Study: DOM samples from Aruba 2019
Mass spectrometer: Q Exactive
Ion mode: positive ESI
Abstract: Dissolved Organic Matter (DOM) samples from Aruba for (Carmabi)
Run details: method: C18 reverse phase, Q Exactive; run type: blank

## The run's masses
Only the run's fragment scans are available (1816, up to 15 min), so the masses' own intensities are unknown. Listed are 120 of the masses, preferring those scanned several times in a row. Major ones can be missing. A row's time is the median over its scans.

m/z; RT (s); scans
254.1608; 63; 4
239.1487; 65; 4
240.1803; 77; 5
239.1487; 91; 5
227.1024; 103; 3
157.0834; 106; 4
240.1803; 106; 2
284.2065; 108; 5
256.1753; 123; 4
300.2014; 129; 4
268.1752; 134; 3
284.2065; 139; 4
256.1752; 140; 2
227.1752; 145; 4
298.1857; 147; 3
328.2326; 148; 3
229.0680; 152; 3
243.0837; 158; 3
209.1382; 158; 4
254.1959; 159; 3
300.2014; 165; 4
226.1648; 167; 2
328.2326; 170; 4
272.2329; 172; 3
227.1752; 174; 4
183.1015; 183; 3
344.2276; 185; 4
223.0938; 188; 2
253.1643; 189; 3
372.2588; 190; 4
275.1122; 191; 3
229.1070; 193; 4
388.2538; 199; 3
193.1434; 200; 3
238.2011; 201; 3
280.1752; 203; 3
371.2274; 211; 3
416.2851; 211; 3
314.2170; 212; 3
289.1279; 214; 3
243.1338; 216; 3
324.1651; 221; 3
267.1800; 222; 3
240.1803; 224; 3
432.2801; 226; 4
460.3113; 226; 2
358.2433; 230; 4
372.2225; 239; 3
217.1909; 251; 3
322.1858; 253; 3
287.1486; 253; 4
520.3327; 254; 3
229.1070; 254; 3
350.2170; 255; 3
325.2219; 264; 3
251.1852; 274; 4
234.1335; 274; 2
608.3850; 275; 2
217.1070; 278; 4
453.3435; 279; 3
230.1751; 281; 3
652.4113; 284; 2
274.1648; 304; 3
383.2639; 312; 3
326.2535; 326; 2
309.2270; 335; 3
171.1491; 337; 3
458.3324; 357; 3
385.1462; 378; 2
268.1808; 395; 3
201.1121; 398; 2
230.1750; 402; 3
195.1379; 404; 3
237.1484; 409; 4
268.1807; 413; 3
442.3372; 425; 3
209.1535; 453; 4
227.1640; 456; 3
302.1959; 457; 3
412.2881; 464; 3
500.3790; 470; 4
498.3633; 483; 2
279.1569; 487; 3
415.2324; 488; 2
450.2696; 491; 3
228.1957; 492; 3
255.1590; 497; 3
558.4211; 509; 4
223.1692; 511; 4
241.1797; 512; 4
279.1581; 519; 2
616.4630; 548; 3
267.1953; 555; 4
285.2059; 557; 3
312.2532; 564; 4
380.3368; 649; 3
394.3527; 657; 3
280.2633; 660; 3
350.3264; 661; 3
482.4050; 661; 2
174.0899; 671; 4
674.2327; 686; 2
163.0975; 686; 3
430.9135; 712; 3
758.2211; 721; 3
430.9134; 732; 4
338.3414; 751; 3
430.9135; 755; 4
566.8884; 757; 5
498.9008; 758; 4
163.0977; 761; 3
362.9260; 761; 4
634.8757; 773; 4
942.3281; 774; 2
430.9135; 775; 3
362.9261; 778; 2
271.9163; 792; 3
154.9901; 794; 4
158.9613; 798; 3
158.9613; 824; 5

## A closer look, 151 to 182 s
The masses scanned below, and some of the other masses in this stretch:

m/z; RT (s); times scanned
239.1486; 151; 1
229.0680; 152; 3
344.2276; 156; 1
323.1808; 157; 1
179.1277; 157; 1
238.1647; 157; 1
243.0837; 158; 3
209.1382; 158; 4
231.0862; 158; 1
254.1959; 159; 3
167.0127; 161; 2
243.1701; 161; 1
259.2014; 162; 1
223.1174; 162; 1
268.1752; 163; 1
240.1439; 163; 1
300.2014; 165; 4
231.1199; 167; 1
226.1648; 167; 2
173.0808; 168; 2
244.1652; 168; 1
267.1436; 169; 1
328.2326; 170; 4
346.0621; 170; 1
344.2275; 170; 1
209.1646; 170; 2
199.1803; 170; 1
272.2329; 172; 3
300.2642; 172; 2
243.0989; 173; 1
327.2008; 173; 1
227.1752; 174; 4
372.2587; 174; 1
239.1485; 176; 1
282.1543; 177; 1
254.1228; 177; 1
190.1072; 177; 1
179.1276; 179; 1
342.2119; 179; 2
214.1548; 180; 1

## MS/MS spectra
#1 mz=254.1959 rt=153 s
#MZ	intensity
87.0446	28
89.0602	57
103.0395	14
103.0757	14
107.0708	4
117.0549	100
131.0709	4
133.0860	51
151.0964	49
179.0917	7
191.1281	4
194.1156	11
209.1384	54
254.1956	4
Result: Best ion formula, uncertain: C11H28NO5+. This spectrum alone may not be enough to confirm it. Confidence 0.71.
Peak formulas, by exact mass:
87.0446 = C4H7O2+
89.0602 = C4H9O2+
103.0395 = C4H7O3+
103.0757 = C5H11O2+
117.0549 = C5H9O3+
131.0709 = C6H11O3+
133.0860 = C6H13O3+
151.0964 = C6H15O4+
191.1281 = C9H19O4+
209.1384 = C9H21O5+ loss of C2H7N
254.1956 = precursor
Possible structures for C11H24O5 [M+NH4]+ (probability):
0.46 2-[2-[2-(2-propoxyethoxy)ethoxy]ethoxy]ethanol, CCCOCCOCCOCCOCCO
0.54 other

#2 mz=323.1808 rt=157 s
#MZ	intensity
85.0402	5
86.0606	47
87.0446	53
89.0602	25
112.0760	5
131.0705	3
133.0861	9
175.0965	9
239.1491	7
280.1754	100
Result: Tentative formulas, best first: C13H27N2O7+ 0.50. Assuming C13H27N2O7+: fragment formulas: 280.1754 C12H26NO6+, 239.1491 C10H23O6+, 175.0965 C8H15O4+, 133.0861 C6H13O3+, 112.0760 C6H10NO+, 89.0602 C4H9O2+, 87.0446 C4H7O2+, 86.0606 C4H8NO+, 85.0402 C3H5N2O+. Neutral losses: HNCO to 280.1754.

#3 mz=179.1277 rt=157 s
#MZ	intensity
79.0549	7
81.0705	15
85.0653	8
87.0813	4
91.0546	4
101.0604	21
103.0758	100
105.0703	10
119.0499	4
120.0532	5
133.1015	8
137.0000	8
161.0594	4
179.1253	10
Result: Ion C8H19O4+, likely [M+H]+ of C8H18O4; structure open. Confidence 0.97. Class: Organooxygen compounds.
Peak formulas, by exact mass:
79.0549 = C6H7+
81.0705 = C6H9+
85.0653 = C5H9O+
87.0813 = C5H11O+ loss of C3H8O3
91.0546 = C7H7+
101.0604 = C5H9O2+
103.0758 = C5H11O2+ loss of C3H8O2
Possible structures for C8H18O4 [M+H]+ (probability):
0.12 2-(2-(2-ethoxyethoxy)ethoxy)ethanol, COCCOCCOCCOC
0.88 other

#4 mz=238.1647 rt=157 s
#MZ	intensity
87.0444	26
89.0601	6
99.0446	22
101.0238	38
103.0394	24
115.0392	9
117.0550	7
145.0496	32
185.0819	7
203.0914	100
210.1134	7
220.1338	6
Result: Best ion formula, uncertain: C10H24NO5+. This ion alone may not settle the call.

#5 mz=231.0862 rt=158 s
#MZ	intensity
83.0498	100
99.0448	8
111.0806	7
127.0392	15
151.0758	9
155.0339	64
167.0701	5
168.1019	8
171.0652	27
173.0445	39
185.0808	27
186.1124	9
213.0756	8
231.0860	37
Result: Ion C10H15O6+, likely [M+H]+ of C10H14O6; structure open. Confidence 0.74.
Peak formulas, by exact mass:
83.0498 = C5H7O+
99.0448 = C5H7O2+
111.0806 = C7H11O+
127.0392 = C6H7O3+
151.0758 = C9H11O2+ loss of CH4O4
155.0339 = C7H7O4+ loss of C3H8O2
167.0701 = C9H11O3+ loss of CH2O2 + H2O
171.0652 = C8H11O4+ loss of C2H4O2
173.0445 = C7H9O5+ loss of C3H6O
185.0808 = C9H13O4+ loss of CH2O2
213.0756 = C10H13O5+ loss of H2O
231.0860 = precursor

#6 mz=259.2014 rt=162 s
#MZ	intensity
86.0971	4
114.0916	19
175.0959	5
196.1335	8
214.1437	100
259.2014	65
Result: Ion C13H27N2O3+, likely [M+H]+ of C13H26N2O3; structure open. Confidence 0.73.
Peak formulas, by exact mass:
86.0971 = C5H12N+
114.0916 = C6H12NO+
196.1335 = C11H18NO2+
214.1437 = C11H20NO3+ loss of C2H7N
259.2014 = precursor

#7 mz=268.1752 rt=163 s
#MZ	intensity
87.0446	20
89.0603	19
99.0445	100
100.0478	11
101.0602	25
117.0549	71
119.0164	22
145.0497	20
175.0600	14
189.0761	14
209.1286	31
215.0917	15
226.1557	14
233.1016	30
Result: Best ion formula, uncertain: C11H26NO6+. Confidence 0.51.
Peak formulas, by exact mass:
87.0446 = C4H7O2+
89.0603 = C4H9O2+
99.0445 = C5H7O2+
101.0602 = C5H9O2+
117.0549 = C5H9O3+
145.0497 = C6H9O4+

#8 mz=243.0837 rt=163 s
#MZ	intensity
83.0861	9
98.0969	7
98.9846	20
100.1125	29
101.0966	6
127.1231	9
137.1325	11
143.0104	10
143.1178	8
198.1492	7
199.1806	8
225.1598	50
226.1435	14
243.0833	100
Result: Fragments with one fitting formula: 101.0966 C6H13O+, 83.0861 C6H11+.

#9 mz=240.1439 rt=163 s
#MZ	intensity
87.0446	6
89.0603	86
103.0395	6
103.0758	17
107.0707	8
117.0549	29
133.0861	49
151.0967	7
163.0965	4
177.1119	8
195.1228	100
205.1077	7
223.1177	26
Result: The ion is C9H22NO6+. Confidence 1.00.
Peak formulas, by exact mass:
87.0446 = C4H7O2+
89.0603 = C4H9O2+
103.0395 = C4H7O3+
103.0758 = C5H11O2+
107.0707 = C4H11O3+
117.0549 = C5H9O3+
133.0861 = C6H13O3+
151.0967 = C6H15O4+ loss of C3H7NO2
177.1119 = C8H17O4+ loss of CH5NO2
195.1228 = C8H19O5+ loss of CH3NO
205.1077 = C9H17O5+ loss of H2O + NH3
223.1177 = C9H19O6+ loss of NH3

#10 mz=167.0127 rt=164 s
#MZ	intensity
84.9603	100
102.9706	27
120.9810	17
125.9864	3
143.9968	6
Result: Reads as inorganic or metal-containing ion. Confidence 0.80.

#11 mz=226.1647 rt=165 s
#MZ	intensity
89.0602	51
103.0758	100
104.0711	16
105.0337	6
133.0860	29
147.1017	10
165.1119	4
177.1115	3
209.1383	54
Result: Likely COCCOCCOCCOCCO (C9H20O5, [M+NH4]+). Confidence 0.80. Class: Organooxygen compounds.
Peak formulas, by exact mass:
89.0602 = C4H9O2+
103.0758 = C5H11O2+ from *CCOCCOC
133.0860 = C6H13O3+
147.1017 = C7H15O3+ from *CCOCCOCCOC
165.1119 = C7H17O4+ loss of C2H7NO
209.1383 = C9H21O5+ loss of NH3
Possible structures for C9H20O5 [M+NH4]+ (probability):
0.80 COCCOCCOCCOCCO
0.20 other

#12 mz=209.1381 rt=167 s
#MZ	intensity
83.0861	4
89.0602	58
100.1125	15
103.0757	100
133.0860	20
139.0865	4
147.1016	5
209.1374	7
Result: The ion is C9H21O5+. Confidence 1.00.
Peak formulas, by exact mass:
89.0602 = C4H9O2+
103.0757 = C5H11O2+
133.0860 = C6H13O3+ loss of C3H8O2
147.1016 = C7H15O3+ loss of C2H6O2
209.1374 = precursor

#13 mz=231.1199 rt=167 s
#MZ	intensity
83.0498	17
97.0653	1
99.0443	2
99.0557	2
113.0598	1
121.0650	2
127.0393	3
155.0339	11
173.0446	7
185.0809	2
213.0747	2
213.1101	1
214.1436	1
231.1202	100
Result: Appears at about the same time as scan 11, and together they fit one molecule, C9H20O5, as [M+NH4]+ there and [M+Na]+ here. So this ion is probably C9H20NaO5+.

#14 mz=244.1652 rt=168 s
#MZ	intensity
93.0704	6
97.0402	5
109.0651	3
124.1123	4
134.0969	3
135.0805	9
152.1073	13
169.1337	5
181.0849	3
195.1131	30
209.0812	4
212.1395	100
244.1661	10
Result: Ion C11H22N3O3+, likely [M+H]+ of C11H21N3O3; structure open. Confidence 0.86.
Peak formulas, by exact mass:
93.0704 = C7H9+
97.0402 = C4H5N2O+
124.1123 = C8H14N+
135.0805 = C9H11O+
152.1073 = C9H14NO+ loss of C2H8N2O2
169.1337 = C9H17N2O+ loss of C2H5NO2
195.1131 = C10H15N2O2+
212.1395 = C10H18N3O2+ loss of CH4O
244.1661 = precursor

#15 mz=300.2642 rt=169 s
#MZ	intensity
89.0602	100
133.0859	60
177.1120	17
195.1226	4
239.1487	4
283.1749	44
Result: Fragments with one fitting formula: 89.0602 C4H9O2+.

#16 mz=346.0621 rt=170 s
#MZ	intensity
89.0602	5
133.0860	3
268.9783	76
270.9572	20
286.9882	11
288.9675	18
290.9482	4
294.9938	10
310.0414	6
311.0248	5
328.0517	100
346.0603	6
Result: Neutral losses: H2O to 328.0517, C3H9N to 286.9882.

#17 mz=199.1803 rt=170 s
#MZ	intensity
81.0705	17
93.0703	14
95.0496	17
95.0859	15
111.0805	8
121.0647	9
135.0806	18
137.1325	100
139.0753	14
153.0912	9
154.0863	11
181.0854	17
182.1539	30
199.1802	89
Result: The ion is C11H23N2O+. Confidence 1.00.
Peak formulas, by exact mass:
81.0705 = C6H9+
93.0703 = C7H9+
95.0496 = C6H7O+
95.0859 = C7H11+
111.0805 = C7H11O+ loss of C4H12N2
137.1325 = C10H17+ loss of CH6N2O
182.1539 = C11H20NO+ loss of NH3
199.1802 = precursor

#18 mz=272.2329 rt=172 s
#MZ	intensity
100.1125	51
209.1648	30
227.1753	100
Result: Tentative formulas, best first: C14H30N3O2+ 0.75. If right, neutral C14H29N3O2, [M+H]+. Assuming C14H30N3O2+: assigned product ions: 227.1753 C12H23N2O2+, 209.1648 C12H21N2O+, 100.1125 C6H14N+. Neutral losses: C2H7N to 227.1753.

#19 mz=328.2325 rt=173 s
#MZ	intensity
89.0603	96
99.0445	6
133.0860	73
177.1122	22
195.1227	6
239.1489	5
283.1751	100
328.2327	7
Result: Tentatively CCOCCOCCOCCOCCOCCOCCO (C14H30O7, [M+NH4]+). Confidence 0.63.
Peak formulas, by exact mass:
89.0603 = C4H9O2+
99.0445 = C5H7O2+
133.0860 = C6H13O3+
177.1122 = C8H17O4+
195.1227 = C8H19O5+
239.1489 = C10H23O6+ loss of C4H11NO
283.1751 = C12H27O7+ loss of C2H7N
328.2327 = precursor
Possible structures for C14H30O7 [M+NH4]+ (probability):
0.63 CCOCCOCCOCCOCCOCCOCCO
0.37 other

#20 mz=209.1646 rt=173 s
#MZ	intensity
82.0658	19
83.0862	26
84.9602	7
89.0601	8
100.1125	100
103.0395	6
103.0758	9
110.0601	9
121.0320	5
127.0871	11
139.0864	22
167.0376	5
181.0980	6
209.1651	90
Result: The ion is C12H21N2O+. Confidence 0.96.
Peak formulas, by exact mass:
82.0658 = C5H8N+
83.0862 = C6H11+
100.1125 = C6H14N+
110.0601 = C6H8NO+ loss of C6H13N
127.0871 = C6H11N2O+ loss of C6H10
139.0864 = C7H11N2O+ loss of C5H10
209.1651 = precursor

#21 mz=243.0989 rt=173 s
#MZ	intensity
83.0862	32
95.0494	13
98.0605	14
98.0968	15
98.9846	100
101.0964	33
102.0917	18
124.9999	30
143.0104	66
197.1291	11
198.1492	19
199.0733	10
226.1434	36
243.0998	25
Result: Tentatively 2-butoxyethyl 2-hydroxyethyl hydrogen phosphate, CCCCOCCOP(=O)(O)OCCO (C8H19O6P, [M+H]+). Confidence 0.59.
Peak formulas, by exact mass:
83.0862 = C6H11+
95.0494 = C6H7O+
98.9846 = H4O4P+
101.0964 = C6H13O+
124.9999 = C2H6O4P+
143.0104 = C2H8O5P+
199.0733 = C6H16O5P+ loss of C2H4O
243.0998 = precursor
Possible structures for C8H19O6P [M+H]+ (probability):
0.59 2-butoxyethyl 2-hydroxyethyl hydrogen phosphate, CCCCOCCOP(=O)(O)OCCO
0.41 other

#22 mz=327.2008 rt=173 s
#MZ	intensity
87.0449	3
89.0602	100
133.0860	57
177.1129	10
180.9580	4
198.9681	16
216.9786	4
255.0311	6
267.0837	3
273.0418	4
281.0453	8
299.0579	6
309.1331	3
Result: Likely heptaethylene glycol, OCCOCCOCCOCCOCCOCCOCCO (C14H30O8, [M+H]+). Confidence 0.90. Class: Organooxygen compounds. This scan alone may not settle the call.
Peak formulas, by exact mass:
89.0602 = C4H9O2+ from *CCOCCO
133.0860 = C6H13O3+ from *CCOCCOCCO
177.1129 = C8H17O4+ from *CCOCCOCCOCCO
Possible structures for C14H30O8 [M+H]+ (probability):
0.90 heptaethylene glycol, OCCOCCOCCOCCOCCOCCOCCO
0.10 other

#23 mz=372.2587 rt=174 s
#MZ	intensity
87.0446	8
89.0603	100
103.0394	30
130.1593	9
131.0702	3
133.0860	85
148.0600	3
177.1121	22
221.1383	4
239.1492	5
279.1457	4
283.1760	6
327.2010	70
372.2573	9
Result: Ion C16H38NO8+, likely [M+NH4]+ of C16H34O8; structure open. Confidence 0.86.
Peak formulas, by exact mass:
87.0446 = C4H7O2+
89.0603 = C4H9O2+
103.0394 = C4H7O3+
133.0860 = C6H13O3+
177.1121 = C8H17O4+
239.1492 = C10H23O6+
283.1760 = C12H27O7+ loss of C4H11NO
327.2010 = C14H31O8+ loss of C2H7N
372.2573 = precursor

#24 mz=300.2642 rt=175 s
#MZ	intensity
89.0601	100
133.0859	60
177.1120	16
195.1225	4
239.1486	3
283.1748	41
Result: Fragments with one fitting formula: 89.0601 C4H9O2+.

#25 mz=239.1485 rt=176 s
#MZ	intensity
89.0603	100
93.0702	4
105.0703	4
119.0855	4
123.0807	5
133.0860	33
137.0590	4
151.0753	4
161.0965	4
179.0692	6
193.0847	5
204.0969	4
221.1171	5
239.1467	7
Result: Tentatively pentaethylene glycol, OCCOCCOCCOCCOCCO (C10H22O6, [M+H]+). Confidence 0.64.
Peak formulas, by exact mass:
89.0603 = C4H9O2+
119.0855 = C9H11+
123.0807 = C8H11O+
133.0860 = C6H13O3+
151.0753 = C9H11O2+
239.1467 = precursor
Possible structures for C10H22O6 [M+H]+ (probability):
0.64 pentaethylene glycol, OCCOCCOCCOCCOCCO
0.36 other

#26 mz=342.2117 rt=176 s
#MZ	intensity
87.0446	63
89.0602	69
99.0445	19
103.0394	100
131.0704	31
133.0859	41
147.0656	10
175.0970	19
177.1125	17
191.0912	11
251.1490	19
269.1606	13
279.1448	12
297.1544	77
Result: [M+NH4]+ of C14H28O8; a weak lead is CCOC(=O)COCCOCCOCCOCCOCCO or something close to it. Confidence 0.51.
Peak formulas, by exact mass:
87.0446 = C4H7O2+
89.0602 = C4H9O2+
99.0445 = C5H7O2+
103.0394 = C4H7O3+
131.0704 = C6H11O3+
133.0859 = C6H13O3+
147.0656 = C6H11O4+
175.0970 = C8H15O4+
177.1125 = C8H17O4+
251.1490 = C11H23O6+ loss of C3H9NO2
269.1606 = C11H25O7+ loss of C3H7NO
279.1448 = C12H23O7+
297.1544 = C12H25O8+ loss of C2H7N
Possible structures for C14H28O8 [M+NH4]+ (probability):
0.42 CCOC(=O)COCCOCCOCCOCCOCCO
0.58 other

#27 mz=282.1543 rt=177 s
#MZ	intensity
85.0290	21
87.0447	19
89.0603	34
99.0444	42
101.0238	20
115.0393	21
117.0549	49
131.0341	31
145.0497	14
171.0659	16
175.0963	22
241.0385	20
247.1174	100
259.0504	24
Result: Tentative formulas, best first: C11H24NO7+ 0.79. If right, neutral C11H20O7, [M+NH4]+. Assuming C11H24NO7+: fragments: 247.1174 C11H19O6+, 175.0963 C8H15O4+, 171.0659 C8H11O4+, 145.0497 C6H9O4+, 131.0341 C5H7O4+, 117.0549 C5H9O3+, 115.0393 C5H7O3+, 101.0238 C4H5O3+, 99.0444 C5H7O2+, 89.0603 C4H9O2+, 87.0447 C4H7O2+, 85.0290 C4H5O2+. Neutral losses: H2O + NH3 to 247.1174.

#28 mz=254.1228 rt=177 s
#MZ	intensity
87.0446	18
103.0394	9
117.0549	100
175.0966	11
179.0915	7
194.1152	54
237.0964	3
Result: Ion C9H20NO7+, likely [M+NH4]+ of C9H16O7; structure open. Confidence 0.94. Class: Carboxylic acids and derivatives.
Peak formulas, by exact mass:
87.0446 = C4H7O2+
103.0394 = C4H7O3+
117.0549 = C5H9O3+
175.0966 = C8H15O4+ loss of CH5NO3
179.0915 = C7H15O5+ loss of C2H5NO2

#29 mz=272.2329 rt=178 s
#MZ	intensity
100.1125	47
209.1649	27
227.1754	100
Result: Tentative formulas, best first: C14H30N3O2+ 0.80. If right, neutral C14H29N3O2, [M+H]+. Assuming C14H30N3O2+: fragments: 227.1754 C12H23N2O2+, 209.1649 C12H21N2O+, 100.1125 C6H14N+. Neutral losses: C2H7N to 227.1754.

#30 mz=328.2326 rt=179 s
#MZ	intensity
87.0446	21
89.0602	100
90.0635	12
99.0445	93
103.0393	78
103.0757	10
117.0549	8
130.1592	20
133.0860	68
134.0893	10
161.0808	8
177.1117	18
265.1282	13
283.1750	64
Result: Best ion formula, uncertain: C14H34NO7+. Confidence 0.89.
Peak formulas, by exact mass:
87.0446 = C4H7O2+
89.0602 = C4H9O2+
99.0445 = C5H7O2+
103.0393 = C4H7O3+
103.0757 = C5H11O2+
117.0549 = C5H9O3+
133.0860 = C6H13O3+
161.0808 = C7H13O4+
177.1117 = C8H17O4+
283.1750 = C12H27O7+ loss of C2H7N

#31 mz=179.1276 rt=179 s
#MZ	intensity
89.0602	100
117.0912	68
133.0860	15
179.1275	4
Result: Tentatively 2-[2-(2-Ethoxyethoxy)ethoxy]ethanol, CCOCCOCCOCCO (C8H18O4, [M+H]+). Confidence 0.60.
Peak formulas, by exact mass:
89.0602 = C4H9O2+ loss of C4H10O2
117.0912 = C6H13O2+ loss of C2H6O2
133.0860 = C6H13O3+ loss of C2H6O
179.1275 = precursor
Possible structures for C8H18O4 [M+H]+ (probability):
0.60 2-[2-(2-Ethoxyethoxy)ethoxy]ethanol, CCOCCOCCOCCO
0.10 2-(2-(2-ethoxyethoxy)ethoxy)ethanol, COCCOCCOCCOC
0.30 other

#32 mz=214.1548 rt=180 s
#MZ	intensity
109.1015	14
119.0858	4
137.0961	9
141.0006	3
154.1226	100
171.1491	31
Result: Ion C10H20N3O2+, likely [M+H]+ of C10H19N3O2; structure open. Confidence 0.89.
Peak formulas, by exact mass:
109.1015 = C8H13+
137.0961 = C9H13O+ loss of CH7N3O
154.1226 = C9H16NO+ loss of CH4N2O
171.1491 = C9H19N2O+ loss of HNCO
Possible structures for C10H19N3O2 [M+H]+ (probability):
0.10 6-[(4S,5R)-5-methyl-2-oxoimidazolidin-4-yl]hexanamide, CC1NC(=O)NC1CCCCCC(N)=O
0.90 other

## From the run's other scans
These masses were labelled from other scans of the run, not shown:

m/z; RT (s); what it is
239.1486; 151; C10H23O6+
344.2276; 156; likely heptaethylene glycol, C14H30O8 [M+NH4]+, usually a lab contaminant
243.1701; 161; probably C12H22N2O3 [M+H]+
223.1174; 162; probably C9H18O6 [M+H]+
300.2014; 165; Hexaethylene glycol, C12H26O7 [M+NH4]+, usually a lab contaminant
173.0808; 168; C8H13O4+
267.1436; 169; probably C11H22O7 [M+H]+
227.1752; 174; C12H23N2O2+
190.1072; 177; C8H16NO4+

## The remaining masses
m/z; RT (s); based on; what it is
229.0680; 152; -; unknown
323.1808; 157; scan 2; unknown
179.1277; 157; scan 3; probably C8H18O4 [M+H]+
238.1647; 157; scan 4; tentatively C10H24NO5+
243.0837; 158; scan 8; unknown
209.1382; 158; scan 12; C9H21O5+
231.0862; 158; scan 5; probably C10H14O6 [M+H]+
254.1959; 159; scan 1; tentatively C11H28NO5+
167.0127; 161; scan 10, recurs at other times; probably an inorganic or metal-containing ion (perhaps background, or a peak's tail)
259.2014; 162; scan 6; probably C13H26N2O3 [M+H]+
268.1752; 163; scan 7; tentatively C11H26NO6+
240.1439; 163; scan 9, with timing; probably [M+NH4]+ of the molecule that gives 223.1174 (C9H18O6)
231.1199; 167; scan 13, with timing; probably [M+Na]+ of the molecule that gives 226.1648 (likely COCCOCCOCCOCCO), usually a lab contaminant
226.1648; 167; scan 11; likely COCCOCCOCCOCCO, C9H20O5 [M+NH4]+, usually a lab contaminant
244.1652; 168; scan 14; probably C11H21N3O3 [M+H]+
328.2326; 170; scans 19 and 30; tentatively CCOCCOCCOCCOCCOCCOCCO, C14H30O7 [M+NH4]+, usually a lab contaminant
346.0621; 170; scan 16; unknown
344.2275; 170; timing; probably [M+NH4]+ of the molecule that gives 327.2008 (likely heptaethylene glycol), usually a lab contaminant
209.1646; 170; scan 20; C12H21N2O+
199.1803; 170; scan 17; C11H23N2O+
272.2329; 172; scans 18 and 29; unknown
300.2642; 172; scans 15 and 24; unknown
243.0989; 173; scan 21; tentatively 2-butoxyethyl 2-hydroxyethyl hydrogen phosphate, C8H19O6P [M+H]+, usually a lab contaminant
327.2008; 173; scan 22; likely heptaethylene glycol, C14H30O8 [M+H]+, usually a lab contaminant
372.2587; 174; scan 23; probably C16H34O8 [M+NH4]+, in a PEG-type series, so probably a contaminant
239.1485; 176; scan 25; tentatively pentaethylene glycol, C10H22O6 [M+H]+, usually a lab contaminant
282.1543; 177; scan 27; unknown
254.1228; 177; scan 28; probably C9H16O7 [M+NH4]+
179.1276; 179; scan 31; tentatively 2-[2-(2-Ethoxyethoxy)ethoxy]ethanol, C8H18O4 [M+H]+, usually a lab contaminant
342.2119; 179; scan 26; tentatively CCOC(=O)COCCOCCOCCOCCOCCO or an isomer, C14H28O8 [M+NH4]+, usually a lab contaminant
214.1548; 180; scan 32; probably C10H19N3O2 [M+H]+

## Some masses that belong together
- At 162 s, 2 masses probably come from one molecule, C9H18O6: 223.1174 [M+H]+ and 240.1439 [M+NH4]+.
- At 167 s, 2 masses probably come from one molecule, likely COCCOCCOCCOCCO (C9H20O5), usually a lab contaminant: 226.1648 [M+NH4]+ and 231.1199 [M+Na]+.
- At 173 s, 2 masses probably come from one molecule, likely heptaethylene glycol (C14H30O8), usually a lab contaminant: 327.2008 [M+H]+ and 344.2275 [M+NH4]+.